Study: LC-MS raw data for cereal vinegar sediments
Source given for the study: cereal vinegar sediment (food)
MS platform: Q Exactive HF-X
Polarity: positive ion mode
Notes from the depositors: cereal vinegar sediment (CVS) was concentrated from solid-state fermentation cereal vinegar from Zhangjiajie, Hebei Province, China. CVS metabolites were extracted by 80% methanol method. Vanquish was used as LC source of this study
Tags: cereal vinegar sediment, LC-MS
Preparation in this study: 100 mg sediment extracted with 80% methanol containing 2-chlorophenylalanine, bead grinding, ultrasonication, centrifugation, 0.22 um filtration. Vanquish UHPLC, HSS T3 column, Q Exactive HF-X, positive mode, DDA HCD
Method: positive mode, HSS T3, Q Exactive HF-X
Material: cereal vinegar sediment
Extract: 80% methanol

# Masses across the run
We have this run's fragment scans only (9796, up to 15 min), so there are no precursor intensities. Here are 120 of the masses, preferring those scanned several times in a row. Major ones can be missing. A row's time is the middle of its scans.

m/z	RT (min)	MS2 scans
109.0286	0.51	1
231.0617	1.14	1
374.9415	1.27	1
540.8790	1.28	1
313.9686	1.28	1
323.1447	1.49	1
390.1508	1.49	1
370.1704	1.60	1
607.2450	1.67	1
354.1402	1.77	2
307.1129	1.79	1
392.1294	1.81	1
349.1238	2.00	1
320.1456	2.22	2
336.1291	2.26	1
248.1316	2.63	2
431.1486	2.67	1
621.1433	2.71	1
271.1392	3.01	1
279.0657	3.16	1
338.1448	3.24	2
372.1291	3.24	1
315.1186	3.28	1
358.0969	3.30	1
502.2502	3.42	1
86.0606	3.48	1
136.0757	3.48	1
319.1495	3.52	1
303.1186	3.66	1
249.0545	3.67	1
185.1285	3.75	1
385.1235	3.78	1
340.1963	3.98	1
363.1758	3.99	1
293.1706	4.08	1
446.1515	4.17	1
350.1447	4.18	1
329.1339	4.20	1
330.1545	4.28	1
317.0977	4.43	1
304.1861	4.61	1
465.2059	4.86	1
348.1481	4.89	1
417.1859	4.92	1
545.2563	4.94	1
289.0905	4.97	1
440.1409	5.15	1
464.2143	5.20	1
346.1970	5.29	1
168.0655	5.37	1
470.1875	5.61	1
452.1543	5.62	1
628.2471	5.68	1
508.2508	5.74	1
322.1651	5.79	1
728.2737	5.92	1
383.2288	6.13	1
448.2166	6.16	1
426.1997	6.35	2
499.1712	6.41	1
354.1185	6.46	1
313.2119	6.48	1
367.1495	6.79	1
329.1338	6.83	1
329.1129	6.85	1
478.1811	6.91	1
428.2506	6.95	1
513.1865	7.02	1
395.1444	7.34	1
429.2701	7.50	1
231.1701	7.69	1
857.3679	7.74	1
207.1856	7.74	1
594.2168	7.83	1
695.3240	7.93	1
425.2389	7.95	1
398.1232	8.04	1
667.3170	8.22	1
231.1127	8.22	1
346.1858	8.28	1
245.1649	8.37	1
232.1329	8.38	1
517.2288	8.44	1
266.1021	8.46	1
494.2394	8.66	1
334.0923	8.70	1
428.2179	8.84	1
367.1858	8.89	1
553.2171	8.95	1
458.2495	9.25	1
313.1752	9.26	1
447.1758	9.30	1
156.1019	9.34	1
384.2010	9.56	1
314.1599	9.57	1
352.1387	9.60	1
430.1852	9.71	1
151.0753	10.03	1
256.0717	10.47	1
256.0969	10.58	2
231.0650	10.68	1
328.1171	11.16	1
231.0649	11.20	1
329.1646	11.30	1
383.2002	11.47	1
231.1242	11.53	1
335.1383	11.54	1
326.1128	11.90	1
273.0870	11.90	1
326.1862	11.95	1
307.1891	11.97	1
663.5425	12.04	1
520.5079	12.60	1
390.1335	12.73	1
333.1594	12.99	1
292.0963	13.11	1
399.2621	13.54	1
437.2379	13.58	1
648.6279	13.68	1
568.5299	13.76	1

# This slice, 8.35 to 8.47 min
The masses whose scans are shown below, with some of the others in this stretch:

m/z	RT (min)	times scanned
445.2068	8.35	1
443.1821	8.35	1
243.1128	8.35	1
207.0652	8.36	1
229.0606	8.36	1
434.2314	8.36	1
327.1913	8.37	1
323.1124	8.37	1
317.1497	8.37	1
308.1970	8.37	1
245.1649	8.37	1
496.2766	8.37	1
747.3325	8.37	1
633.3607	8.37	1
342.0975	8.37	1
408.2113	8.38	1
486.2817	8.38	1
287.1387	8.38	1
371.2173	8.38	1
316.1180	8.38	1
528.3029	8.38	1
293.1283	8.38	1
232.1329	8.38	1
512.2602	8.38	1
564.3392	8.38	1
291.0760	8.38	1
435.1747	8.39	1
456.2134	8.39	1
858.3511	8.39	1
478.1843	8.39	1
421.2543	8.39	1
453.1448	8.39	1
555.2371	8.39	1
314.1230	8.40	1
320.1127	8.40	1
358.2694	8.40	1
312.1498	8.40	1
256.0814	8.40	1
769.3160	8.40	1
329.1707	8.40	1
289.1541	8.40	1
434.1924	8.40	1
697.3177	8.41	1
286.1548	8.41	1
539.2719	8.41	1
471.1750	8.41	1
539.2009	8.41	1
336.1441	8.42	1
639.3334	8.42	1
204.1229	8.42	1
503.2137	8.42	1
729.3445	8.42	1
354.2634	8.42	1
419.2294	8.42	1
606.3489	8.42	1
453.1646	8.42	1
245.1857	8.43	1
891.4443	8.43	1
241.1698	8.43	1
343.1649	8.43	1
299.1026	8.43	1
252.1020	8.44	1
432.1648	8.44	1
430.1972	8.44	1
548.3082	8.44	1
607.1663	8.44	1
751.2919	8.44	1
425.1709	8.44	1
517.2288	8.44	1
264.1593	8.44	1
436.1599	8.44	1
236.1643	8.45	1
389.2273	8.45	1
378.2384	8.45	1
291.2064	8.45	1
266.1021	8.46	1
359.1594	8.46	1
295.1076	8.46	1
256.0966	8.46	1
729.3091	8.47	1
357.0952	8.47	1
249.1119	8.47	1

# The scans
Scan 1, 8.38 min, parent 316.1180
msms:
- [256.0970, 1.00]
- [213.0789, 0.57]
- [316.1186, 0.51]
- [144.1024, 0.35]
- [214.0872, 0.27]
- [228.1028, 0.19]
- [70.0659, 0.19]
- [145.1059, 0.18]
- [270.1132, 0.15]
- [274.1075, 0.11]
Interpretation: The ion is C17H18NO5+.
Peaks:
m/z 70.0659 C4H8N+
m/z 213.0789 C13H11NO2+•
m/z 214.0872 C13H12NO2+
m/z 228.1028 C14H14NO2+
m/z 256.0970 C15H14NO3+
m/z 270.1132 C16H16NO3+
m/z 274.1075 C15H16NO4+
m/z 316.1186 precursor

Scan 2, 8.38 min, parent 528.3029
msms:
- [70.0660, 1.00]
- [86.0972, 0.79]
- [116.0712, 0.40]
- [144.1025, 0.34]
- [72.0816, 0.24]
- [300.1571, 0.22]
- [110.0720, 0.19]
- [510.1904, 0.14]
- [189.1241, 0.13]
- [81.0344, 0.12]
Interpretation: Low-mass fragments fit 144.1025 C7H14NO2+, 116.0712 C5H10NO2+, 110.0720 C5H8N3+, 86.0972 C5H12N+, 81.0344 C5H5O+, 72.0816 C4H10N+, 70.0660 C4H8N+. No confident formula. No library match.

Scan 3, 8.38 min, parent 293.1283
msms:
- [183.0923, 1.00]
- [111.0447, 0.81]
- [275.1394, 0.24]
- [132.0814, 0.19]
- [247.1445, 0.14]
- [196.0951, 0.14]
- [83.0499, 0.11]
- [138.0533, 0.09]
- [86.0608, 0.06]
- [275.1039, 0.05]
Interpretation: Ion formula probably C18H17N2O2+.
Peaks:
m/z 83.0499 C5H7O+
m/z 86.0608 C4H8NO+
m/z 111.0447 C6H7O2+
m/z 132.0814 C9H10N+
m/z 183.0923 C12H11N2+

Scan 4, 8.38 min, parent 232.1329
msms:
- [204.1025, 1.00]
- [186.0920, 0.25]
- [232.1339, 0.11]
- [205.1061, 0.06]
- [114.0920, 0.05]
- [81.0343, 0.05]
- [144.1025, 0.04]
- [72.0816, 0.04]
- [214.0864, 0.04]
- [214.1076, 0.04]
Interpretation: The ion is C14H18NO2+.
Peaks:
m/z 72.0816 C4H10N+
m/z 81.0343 C5H5O+
m/z 114.0920 C6H12NO+
m/z 144.1025 C7H14NO2+
m/z 186.0920 C12H12NO+
m/z 204.1025 C12H14NO2+
m/z 232.1339 precursor

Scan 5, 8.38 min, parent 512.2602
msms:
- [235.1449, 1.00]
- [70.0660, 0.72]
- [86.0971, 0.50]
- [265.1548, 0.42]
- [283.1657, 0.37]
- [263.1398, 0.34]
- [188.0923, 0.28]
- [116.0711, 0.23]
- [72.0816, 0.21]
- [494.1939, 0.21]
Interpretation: Low-mass fragments fit 116.0711 C5H10NO2+, 86.0971 C5H12N+, 72.0816 C4H10N+, 70.0660 C4H8N+. Candidate ion formulas, none certain: C24H38N3O9+, score 0.26. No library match.

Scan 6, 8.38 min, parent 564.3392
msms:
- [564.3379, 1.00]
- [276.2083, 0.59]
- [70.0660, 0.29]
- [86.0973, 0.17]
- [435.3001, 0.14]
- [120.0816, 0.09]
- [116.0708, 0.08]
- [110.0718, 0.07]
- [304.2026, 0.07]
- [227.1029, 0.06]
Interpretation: Neutral losses: C5H7NO3 to 435.3001. Low-mass fragments fit 120.0816 C8H10N+, 116.0708 C5H10NO2+, 110.0718 C5H8N3+, 86.0973 C5H12N+, 70.0660 C4H8N+. Candidate ion formulas, none certain: C28H46N5O7+, score 0.13. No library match.

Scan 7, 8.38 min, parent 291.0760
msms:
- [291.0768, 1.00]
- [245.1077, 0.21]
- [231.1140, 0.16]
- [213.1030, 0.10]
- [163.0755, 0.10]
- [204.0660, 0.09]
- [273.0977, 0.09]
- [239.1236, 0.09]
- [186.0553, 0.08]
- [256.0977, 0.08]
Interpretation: No confident formula. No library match.

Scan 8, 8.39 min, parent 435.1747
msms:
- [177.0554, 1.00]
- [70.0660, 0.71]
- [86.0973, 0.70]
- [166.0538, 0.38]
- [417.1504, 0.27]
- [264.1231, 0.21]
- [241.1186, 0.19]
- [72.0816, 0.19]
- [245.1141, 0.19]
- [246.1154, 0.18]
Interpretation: Ion formula probably C21H27N2O8+. A better scan would help confirm this.
Peaks:
m/z 70.0660 C4H8N+
m/z 72.0816 C4H10N+
m/z 86.0973 C5H12N+
m/z 166.0538 C11H6N2+•
m/z 177.0554 C10H9O3+
m/z 241.1186 C11H17N2O4+
m/z 245.1141 C10H17N2O5+

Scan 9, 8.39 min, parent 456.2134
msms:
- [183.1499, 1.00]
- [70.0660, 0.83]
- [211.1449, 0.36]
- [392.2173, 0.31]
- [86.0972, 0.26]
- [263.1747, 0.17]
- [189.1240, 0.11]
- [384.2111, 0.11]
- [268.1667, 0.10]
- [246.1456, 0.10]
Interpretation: Ion formula probably C24H30N3O6+.
Peaks:
m/z 70.0660 C4H8N+
m/z 86.0972 C5H12N+
m/z 183.1499 C10H19N2O+
m/z 189.1240 C8H17N2O3+
m/z 211.1449 C11H19N2O2+
m/z 246.1456 C10H20N3O4+
m/z 268.1667 C13H22N3O3+

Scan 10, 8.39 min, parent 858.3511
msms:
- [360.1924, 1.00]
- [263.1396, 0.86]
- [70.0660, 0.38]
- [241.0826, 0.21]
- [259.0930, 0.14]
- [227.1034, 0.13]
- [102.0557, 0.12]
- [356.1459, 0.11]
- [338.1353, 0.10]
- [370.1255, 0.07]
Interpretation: Low-mass fragments fit 102.0557 C4H8NO2+, 70.0660 C4H8N+. No confident formula. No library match.

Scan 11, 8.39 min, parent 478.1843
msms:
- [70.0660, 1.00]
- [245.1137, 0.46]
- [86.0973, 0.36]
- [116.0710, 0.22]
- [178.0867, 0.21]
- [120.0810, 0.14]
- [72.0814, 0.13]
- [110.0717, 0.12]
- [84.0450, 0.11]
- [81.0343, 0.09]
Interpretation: Low-mass fragments fit 120.0810 C8H10N+, 116.0710 C5H10NO2+, 110.0717 C5H8N3+, 86.0973 C5H12N+, 84.0450 C4H6NO+, 81.0343 C5H5O+, 72.0814 C4H10N+, 70.0660 C4H8N+. Candidate ion formulas, none certain: C19H32N3O9S+, score 0.08. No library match.

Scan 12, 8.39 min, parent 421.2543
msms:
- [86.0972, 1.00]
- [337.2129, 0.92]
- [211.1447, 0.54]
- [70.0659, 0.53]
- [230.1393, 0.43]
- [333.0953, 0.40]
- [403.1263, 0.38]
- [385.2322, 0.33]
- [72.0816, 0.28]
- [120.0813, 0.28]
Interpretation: Ion formula probably C19H37N2O8+. A better scan would help confirm this.
Peaks:
m/z 70.0659 C4H8N+
m/z 72.0816 C4H10N+
m/z 86.0972 C5H12N+
m/z 120.0813 C8H10N+
m/z 211.1447 C11H19N2O2+
m/z 230.1393 C11H20NO4+
m/z 337.2129 C18H29N2O4+

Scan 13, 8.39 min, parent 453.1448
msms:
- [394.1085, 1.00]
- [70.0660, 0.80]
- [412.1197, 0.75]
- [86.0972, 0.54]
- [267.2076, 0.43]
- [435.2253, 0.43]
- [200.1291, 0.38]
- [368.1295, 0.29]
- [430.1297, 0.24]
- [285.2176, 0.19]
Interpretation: Low-mass fragments fit 86.0972 C5H12N+, 70.0660 C4H8N+. Candidate ion formulas, none certain: C27H21N2O5+, score 0.10. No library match.

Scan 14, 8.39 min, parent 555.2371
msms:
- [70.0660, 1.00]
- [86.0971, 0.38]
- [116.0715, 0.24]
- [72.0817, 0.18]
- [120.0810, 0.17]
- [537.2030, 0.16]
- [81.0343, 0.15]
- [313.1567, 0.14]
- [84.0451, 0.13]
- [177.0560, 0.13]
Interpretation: Ion formula probably C29H36ClN4O5+.
Peaks:
m/z 70.0660 C4H8N+
m/z 72.0817 C4H10N+
m/z 81.0343 C5H5O+
m/z 84.0451 C4H6NO+
m/z 86.0971 C5H12N+
m/z 116.0715 C5H10NO2+
m/z 120.0810 C8H10N+
m/z 177.0560 C10H9O3+
m/z 537.2030 C29H32ClN3O5+•

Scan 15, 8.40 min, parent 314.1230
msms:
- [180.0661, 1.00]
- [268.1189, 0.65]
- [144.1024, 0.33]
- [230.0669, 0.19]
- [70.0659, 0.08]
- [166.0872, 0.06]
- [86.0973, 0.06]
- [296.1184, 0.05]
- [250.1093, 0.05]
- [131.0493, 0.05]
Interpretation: Likely formula C14H19NO7 ([M+H]+, ion C14H20NO7+). Class: Carboxylic acids and derivatives.
Peaks:
m/z 70.0659 C4H8N+
m/z 86.0973 C5H12N+
m/z 131.0493 C9H7O+
m/z 144.1024 C7H14NO2+
m/z 166.0872 C9H12NO2+
m/z 180.0661 C9H10NO3+
m/z 230.0669 C9H12NO6+
m/z 250.1093 C13H16NO4+
m/z 268.1189 C13H18NO5+

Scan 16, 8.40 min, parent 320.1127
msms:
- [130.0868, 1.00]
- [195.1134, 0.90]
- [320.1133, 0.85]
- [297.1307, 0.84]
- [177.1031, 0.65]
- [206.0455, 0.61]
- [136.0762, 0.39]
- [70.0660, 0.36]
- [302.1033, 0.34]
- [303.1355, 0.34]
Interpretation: The ion is C16H18NO6+. A better scan would help confirm this.

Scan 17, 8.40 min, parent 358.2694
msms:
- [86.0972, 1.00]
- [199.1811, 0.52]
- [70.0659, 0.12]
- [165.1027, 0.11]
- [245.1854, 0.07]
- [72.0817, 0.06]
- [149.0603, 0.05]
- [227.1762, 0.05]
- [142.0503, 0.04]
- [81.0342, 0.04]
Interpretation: Likely formula C18H35N3O4 ([M+H]+, ion C18H36N3O4+).
Peaks:
m/z 70.0659 C4H8N+
m/z 72.0817 C4H10N+
m/z 86.0972 C5H12N+
m/z 142.0503 C6H8NO3+
m/z 149.0603 C9H9O2+
m/z 165.1027 C9H13N2O+
m/z 199.1811 C11H23N2O+
m/z 227.1762 C12H23N2O2+
Ranked candidates for C18H35N3O4 [M+H]+:
Leu-leu-leu, CC(C)CC(N)C(=O)NC(CC(C)C)C(=O)NC(CC(C)C)C(=O)O, p=15%
Ile-Ile-Ile, CCC(C)C(N)C(=O)NC(C(=O)NC(C(=O)O)C(C)CC)C(C)CC, p=4%
none of these, p=81%

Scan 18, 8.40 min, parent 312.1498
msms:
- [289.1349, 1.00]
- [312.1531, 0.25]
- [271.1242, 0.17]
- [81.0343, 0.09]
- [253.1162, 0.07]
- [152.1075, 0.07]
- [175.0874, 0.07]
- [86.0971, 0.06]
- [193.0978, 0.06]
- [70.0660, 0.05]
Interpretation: Low-mass fragments fit 152.1075 C9H14NO+, 86.0971 C5H12N+, 81.0343 C5H5O+, 70.0660 C4H8N+. No confident formula. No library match.

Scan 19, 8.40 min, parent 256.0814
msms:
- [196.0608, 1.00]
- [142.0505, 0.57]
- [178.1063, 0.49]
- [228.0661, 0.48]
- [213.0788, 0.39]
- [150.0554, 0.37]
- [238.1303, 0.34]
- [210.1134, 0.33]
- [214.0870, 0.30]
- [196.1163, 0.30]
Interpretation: Likely formula C11H13NO6 ([M+H]+, ion C11H14NO6+).

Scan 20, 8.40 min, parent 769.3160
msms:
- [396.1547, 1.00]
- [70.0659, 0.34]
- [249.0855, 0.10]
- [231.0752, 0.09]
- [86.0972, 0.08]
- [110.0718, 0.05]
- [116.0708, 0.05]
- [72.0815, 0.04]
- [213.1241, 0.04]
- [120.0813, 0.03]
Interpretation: Ion formula probably C38H46N6NaO10+. Another ion of the same compound would help confirm this.
Peaks:
m/z 70.0659 C4H8N+
m/z 86.0972 C5H12N+
m/z 110.0718 C5H8N3+
m/z 116.0708 C5H10NO2+
m/z 231.0752 C10H12N2NaO3+
m/z 249.0855 C10H14N2NaO4+

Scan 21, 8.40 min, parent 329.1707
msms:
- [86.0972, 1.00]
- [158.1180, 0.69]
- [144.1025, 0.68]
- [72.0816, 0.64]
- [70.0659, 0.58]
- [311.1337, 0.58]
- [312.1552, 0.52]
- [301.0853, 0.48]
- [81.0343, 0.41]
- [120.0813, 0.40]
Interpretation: Ion formula probably C15H25N2O6+.
Peaks:
m/z 70.0659 C4H8N+
m/z 72.0816 C4H10N+
m/z 81.0343 C5H5O+
m/z 86.0972 C5H12N+
m/z 120.0813 C8H10N+
m/z 144.1025 C7H14NO2+
m/z 158.1180 C8H16NO2+

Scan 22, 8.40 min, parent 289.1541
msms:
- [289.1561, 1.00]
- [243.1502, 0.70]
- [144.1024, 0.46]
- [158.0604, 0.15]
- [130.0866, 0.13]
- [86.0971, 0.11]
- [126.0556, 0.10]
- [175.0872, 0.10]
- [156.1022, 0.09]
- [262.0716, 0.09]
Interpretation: Likely formula C16H20N2O3 ([M+H]+, ion C16H21N2O3+). A better scan would help confirm this.
Peaks:
m/z 86.0971 C5H12N+
m/z 126.0556 C6H8NO2+
m/z 130.0866 C6H12NO2+
m/z 144.1024 C7H14NO2+
m/z 156.1022 C8H14NO2+
m/z 158.0604 C10H8NO+
m/z 175.0872 C10H11N2O+
m/z 243.1502 C15H19N2O+
m/z 289.1561 precursor

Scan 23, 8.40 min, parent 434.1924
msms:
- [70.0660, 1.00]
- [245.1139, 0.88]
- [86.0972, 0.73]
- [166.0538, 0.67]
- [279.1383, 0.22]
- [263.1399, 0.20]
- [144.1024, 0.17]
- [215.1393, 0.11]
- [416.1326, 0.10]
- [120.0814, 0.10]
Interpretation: Low-mass fragments fit 144.1024 C7H14NO2+, 120.0814 C8H10N+, 86.0972 C5H12N+, 70.0660 C4H8N+. Candidate ion formulas, none certain: C21H28N3O7+, score 0.47. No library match.

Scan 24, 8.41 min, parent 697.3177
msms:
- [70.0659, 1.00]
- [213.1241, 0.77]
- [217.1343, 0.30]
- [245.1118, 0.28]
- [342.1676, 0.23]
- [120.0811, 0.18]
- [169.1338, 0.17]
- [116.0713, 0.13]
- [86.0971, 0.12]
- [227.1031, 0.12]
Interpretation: Ion formula probably C34H45N6O10+.
Peaks:
m/z 70.0659 C4H8N+
m/z 86.0971 C5H12N+
m/z 116.0713 C5H10NO2+
m/z 120.0811 C8H10N+
m/z 169.1338 C9H17N2O+
m/z 213.1241 C10H17N2O3+
m/z 217.1343 C13H17N2O+
m/z 227.1031 C10H15N2O4+
m/z 342.1676 C15H24N3O6+

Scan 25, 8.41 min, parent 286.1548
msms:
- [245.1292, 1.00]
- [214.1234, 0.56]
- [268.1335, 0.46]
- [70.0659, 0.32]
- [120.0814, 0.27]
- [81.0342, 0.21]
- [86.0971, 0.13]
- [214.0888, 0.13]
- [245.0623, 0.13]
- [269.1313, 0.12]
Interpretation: Low-mass fragments fit 120.0814 C8H10N+, 86.0971 C5H12N+, 81.0342 C5H5O+, 70.0659 C4H8N+. No confident formula. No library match.

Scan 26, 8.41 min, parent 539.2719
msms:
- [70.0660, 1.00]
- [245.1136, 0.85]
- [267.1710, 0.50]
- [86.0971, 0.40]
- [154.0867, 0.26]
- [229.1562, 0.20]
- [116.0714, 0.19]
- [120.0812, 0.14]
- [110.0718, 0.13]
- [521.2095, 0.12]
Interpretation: Low-mass fragments fit 154.0867 C8H12NO2+, 120.0812 C8H10N+, 116.0714 C5H10NO2+, 110.0718 C5H8N3+, 86.0971 C5H12N+, 70.0660 C4H8N+. No confident formula. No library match.

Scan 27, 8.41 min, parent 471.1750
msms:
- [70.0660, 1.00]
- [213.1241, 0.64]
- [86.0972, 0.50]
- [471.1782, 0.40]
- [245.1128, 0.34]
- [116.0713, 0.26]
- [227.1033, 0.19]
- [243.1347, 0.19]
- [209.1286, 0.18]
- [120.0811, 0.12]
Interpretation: Low-mass fragments fit 120.0811 C8H10N+, 116.0713 C5H10NO2+, 86.0972 C5H12N+, 70.0660 C4H8N+. No confident formula. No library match.

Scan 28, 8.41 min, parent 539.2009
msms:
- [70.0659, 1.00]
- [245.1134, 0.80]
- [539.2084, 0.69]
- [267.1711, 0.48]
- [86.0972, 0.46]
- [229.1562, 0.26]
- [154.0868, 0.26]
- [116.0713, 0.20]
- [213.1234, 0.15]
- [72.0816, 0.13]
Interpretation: Low-mass fragments fit 154.0868 C8H12NO2+, 116.0713 C5H10NO2+, 86.0972 C5H12N+, 72.0816 C4H10N+, 70.0659 C4H8N+. No confident formula. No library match.

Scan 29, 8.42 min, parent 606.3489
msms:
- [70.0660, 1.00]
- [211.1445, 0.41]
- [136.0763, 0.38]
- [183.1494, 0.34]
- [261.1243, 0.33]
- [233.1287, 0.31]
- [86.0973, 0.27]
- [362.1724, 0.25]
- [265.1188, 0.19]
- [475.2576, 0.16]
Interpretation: Likely formula C30H47N5O8 ([M+H]+, ion C30H48N5O8+). Class: Polypeptides.
Peaks:
m/z 70.0660 C4H8N+
m/z 86.0973 C5H12N+
m/z 136.0763 C8H10NO+
m/z 183.1494 C10H19N2O+
m/z 211.1445 C11H19N2O2+
m/z 233.1287 C13H17N2O2+
m/z 261.1243 C14H17N2O3+
m/z 265.1188 C13H17N2O4+
m/z 362.1724 C18H24N3O5+
m/z 475.2576 C24H35N4O6+

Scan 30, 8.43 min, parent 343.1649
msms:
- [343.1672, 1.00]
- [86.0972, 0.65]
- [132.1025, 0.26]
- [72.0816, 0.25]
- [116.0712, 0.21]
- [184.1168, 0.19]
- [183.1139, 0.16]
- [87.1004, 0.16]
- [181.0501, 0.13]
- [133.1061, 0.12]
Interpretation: Ion formula probably C19H23N2O4+.
Peaks:
m/z 72.0816 C4H10N+
m/z 86.0972 C5H12N+
m/z 116.0712 C5H10NO2+
m/z 132.1025 C6H14NO2+
m/z 181.0501 C9H9O4+
m/z 183.1139 C9H15N2O2+
m/z 343.1672 precursor

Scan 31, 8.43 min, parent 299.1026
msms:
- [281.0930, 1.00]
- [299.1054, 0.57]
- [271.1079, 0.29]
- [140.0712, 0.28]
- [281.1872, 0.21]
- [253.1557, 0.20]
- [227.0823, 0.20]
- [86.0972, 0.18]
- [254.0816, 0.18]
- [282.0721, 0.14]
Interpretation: Likely formula C16H14N2O4 ([M+H]+, ion C16H15N2O4+).
Peaks:
m/z 140.0712 C7H10NO2+
m/z 227.0823 C13H11N2O2+
m/z 254.0816 C15H12NO3+
m/z 271.1079 C15H15N2O3+
m/z 281.0930 C16H13N2O3+
m/z 299.1054 precursor

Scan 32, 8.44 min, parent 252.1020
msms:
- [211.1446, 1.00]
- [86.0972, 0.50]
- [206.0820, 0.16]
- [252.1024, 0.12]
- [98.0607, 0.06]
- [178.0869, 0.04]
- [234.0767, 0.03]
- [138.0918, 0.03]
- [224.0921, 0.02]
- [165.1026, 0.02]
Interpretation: Low-mass fragments fit 98.0607 C5H8NO+, 86.0972 C5H12N+. No confident formula. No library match.

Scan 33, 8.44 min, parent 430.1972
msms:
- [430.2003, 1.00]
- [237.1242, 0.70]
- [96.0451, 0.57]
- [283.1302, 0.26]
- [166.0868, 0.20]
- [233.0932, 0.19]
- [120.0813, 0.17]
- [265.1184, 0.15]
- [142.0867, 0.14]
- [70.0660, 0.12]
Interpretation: Ion formula probably C22H28N3O6+.
Peaks:
m/z 70.0660 C4H8N+
m/z 96.0451 C5H6NO+
m/z 120.0813 C8H10N+
m/z 142.0867 C7H12NO2+
m/z 166.0868 C9H12NO2+
m/z 233.0932 C12H13N2O3+
m/z 237.1242 C12H17N2O3+
m/z 265.1184 C13H17N2O4+
m/z 283.1302 C13H19N2O5+
m/z 430.2003 precursor

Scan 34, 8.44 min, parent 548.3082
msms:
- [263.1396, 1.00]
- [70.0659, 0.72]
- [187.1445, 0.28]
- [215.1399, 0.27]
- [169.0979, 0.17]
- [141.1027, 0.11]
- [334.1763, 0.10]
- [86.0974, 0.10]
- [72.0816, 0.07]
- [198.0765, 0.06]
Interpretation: Likely formula C27H41N5O7 ([M+H]+, ion C27H42N5O7+). Class: Polypeptides.
Peaks:
m/z 70.0659 C4H8N+
m/z 72.0816 C4H10N+
m/z 86.0974 C5H12N+
m/z 141.1027 C7H13N2O+
m/z 169.0979 C8H13N2O2+
m/z 187.1445 C9H19N2O2+
m/z 198.0765 C9H12NO4+
m/z 215.1399 C10H19N2O3+
m/z 263.1396 C14H19N2O3+
m/z 334.1763 C17H24N3O4+
Ranked candidates for C27H41N5O7 [M+H]+:
CCC(C)C(NC(=O)C(N)C(C)O)C(=O)NC(C)C(=O)N1CCCC1C(=O)NC(Cc1ccccc1)C(=O)O (in silico), p=5%
CC(C)CC(NC(=O)C(N)C(C)O)C(=O)NC(C)C(=O)N1CCCC1C(=O)NC(Cc1ccccc1)C(=O)O (in silico), p=5%
none of these, p=90%

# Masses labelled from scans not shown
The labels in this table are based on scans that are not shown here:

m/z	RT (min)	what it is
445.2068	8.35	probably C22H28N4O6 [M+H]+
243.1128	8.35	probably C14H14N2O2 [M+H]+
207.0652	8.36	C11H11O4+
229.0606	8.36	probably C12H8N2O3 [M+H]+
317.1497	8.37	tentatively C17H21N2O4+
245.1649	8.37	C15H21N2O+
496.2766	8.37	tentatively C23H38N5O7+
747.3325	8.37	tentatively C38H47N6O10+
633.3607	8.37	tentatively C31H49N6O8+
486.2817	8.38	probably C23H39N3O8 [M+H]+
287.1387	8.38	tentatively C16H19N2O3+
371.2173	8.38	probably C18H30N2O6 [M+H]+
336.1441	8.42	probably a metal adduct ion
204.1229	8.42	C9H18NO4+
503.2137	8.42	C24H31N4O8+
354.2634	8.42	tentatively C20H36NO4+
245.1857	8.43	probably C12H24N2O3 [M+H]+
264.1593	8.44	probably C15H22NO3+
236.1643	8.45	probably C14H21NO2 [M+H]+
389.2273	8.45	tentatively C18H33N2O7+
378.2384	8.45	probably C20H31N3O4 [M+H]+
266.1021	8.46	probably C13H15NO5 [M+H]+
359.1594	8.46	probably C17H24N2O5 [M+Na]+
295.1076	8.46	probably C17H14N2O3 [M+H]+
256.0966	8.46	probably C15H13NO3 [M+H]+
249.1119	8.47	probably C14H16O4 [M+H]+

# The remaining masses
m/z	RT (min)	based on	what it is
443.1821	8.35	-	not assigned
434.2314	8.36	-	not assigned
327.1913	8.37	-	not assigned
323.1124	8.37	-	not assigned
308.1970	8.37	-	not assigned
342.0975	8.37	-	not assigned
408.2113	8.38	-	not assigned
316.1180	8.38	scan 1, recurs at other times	C17H18NO5+ (perhaps background, or a peak's tail)
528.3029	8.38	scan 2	not assigned
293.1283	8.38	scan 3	tentatively C18H17N2O2+
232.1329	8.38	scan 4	C14H18NO2+
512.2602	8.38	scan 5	not assigned
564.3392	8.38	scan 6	not assigned
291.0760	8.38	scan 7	not assigned
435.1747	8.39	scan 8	tentatively C21H27N2O8+
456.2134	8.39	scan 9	tentatively C24H30N3O6+
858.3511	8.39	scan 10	not assigned
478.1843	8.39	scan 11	not assigned
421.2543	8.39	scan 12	tentatively C19H37N2O8+
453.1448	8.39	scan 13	not assigned
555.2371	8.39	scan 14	tentatively C29H36ClN4O5+
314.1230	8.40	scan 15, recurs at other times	probably C14H19NO7 [M+H]+ (perhaps background, or a peak's tail)
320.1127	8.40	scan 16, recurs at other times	probably C16H18NO6+ (perhaps background, or a peak's tail)
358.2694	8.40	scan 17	probably C18H35N3O4 [M+H]+
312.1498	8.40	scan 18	not assigned
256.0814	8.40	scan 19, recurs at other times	probably C11H13NO6 [M+H]+ (perhaps background, or a peak's tail)
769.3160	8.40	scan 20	tentatively C38H46N6NaO10+
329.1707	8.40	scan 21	tentatively C15H25N2O6+
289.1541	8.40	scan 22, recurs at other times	probably C16H20N2O3 [M+H]+ (perhaps background, or a peak's tail)
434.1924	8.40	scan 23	not assigned
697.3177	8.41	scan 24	tentatively C34H45N6O10+
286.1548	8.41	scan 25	not assigned
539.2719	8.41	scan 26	not assigned
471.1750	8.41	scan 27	not assigned
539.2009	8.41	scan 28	not assigned
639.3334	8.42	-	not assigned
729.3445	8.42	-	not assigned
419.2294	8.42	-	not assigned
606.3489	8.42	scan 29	probably C30H47N5O8 [M+H]+
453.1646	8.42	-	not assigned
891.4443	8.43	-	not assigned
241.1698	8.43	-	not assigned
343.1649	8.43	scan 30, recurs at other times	tentatively C19H23N2O4+ (perhaps background, or a peak's tail)
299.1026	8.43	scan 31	probably C16H14N2O4 [M+H]+
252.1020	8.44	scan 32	not assigned
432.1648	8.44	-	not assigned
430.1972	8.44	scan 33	tentatively C22H28N3O6+
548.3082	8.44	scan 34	probably C27H41N5O7 [M+H]+
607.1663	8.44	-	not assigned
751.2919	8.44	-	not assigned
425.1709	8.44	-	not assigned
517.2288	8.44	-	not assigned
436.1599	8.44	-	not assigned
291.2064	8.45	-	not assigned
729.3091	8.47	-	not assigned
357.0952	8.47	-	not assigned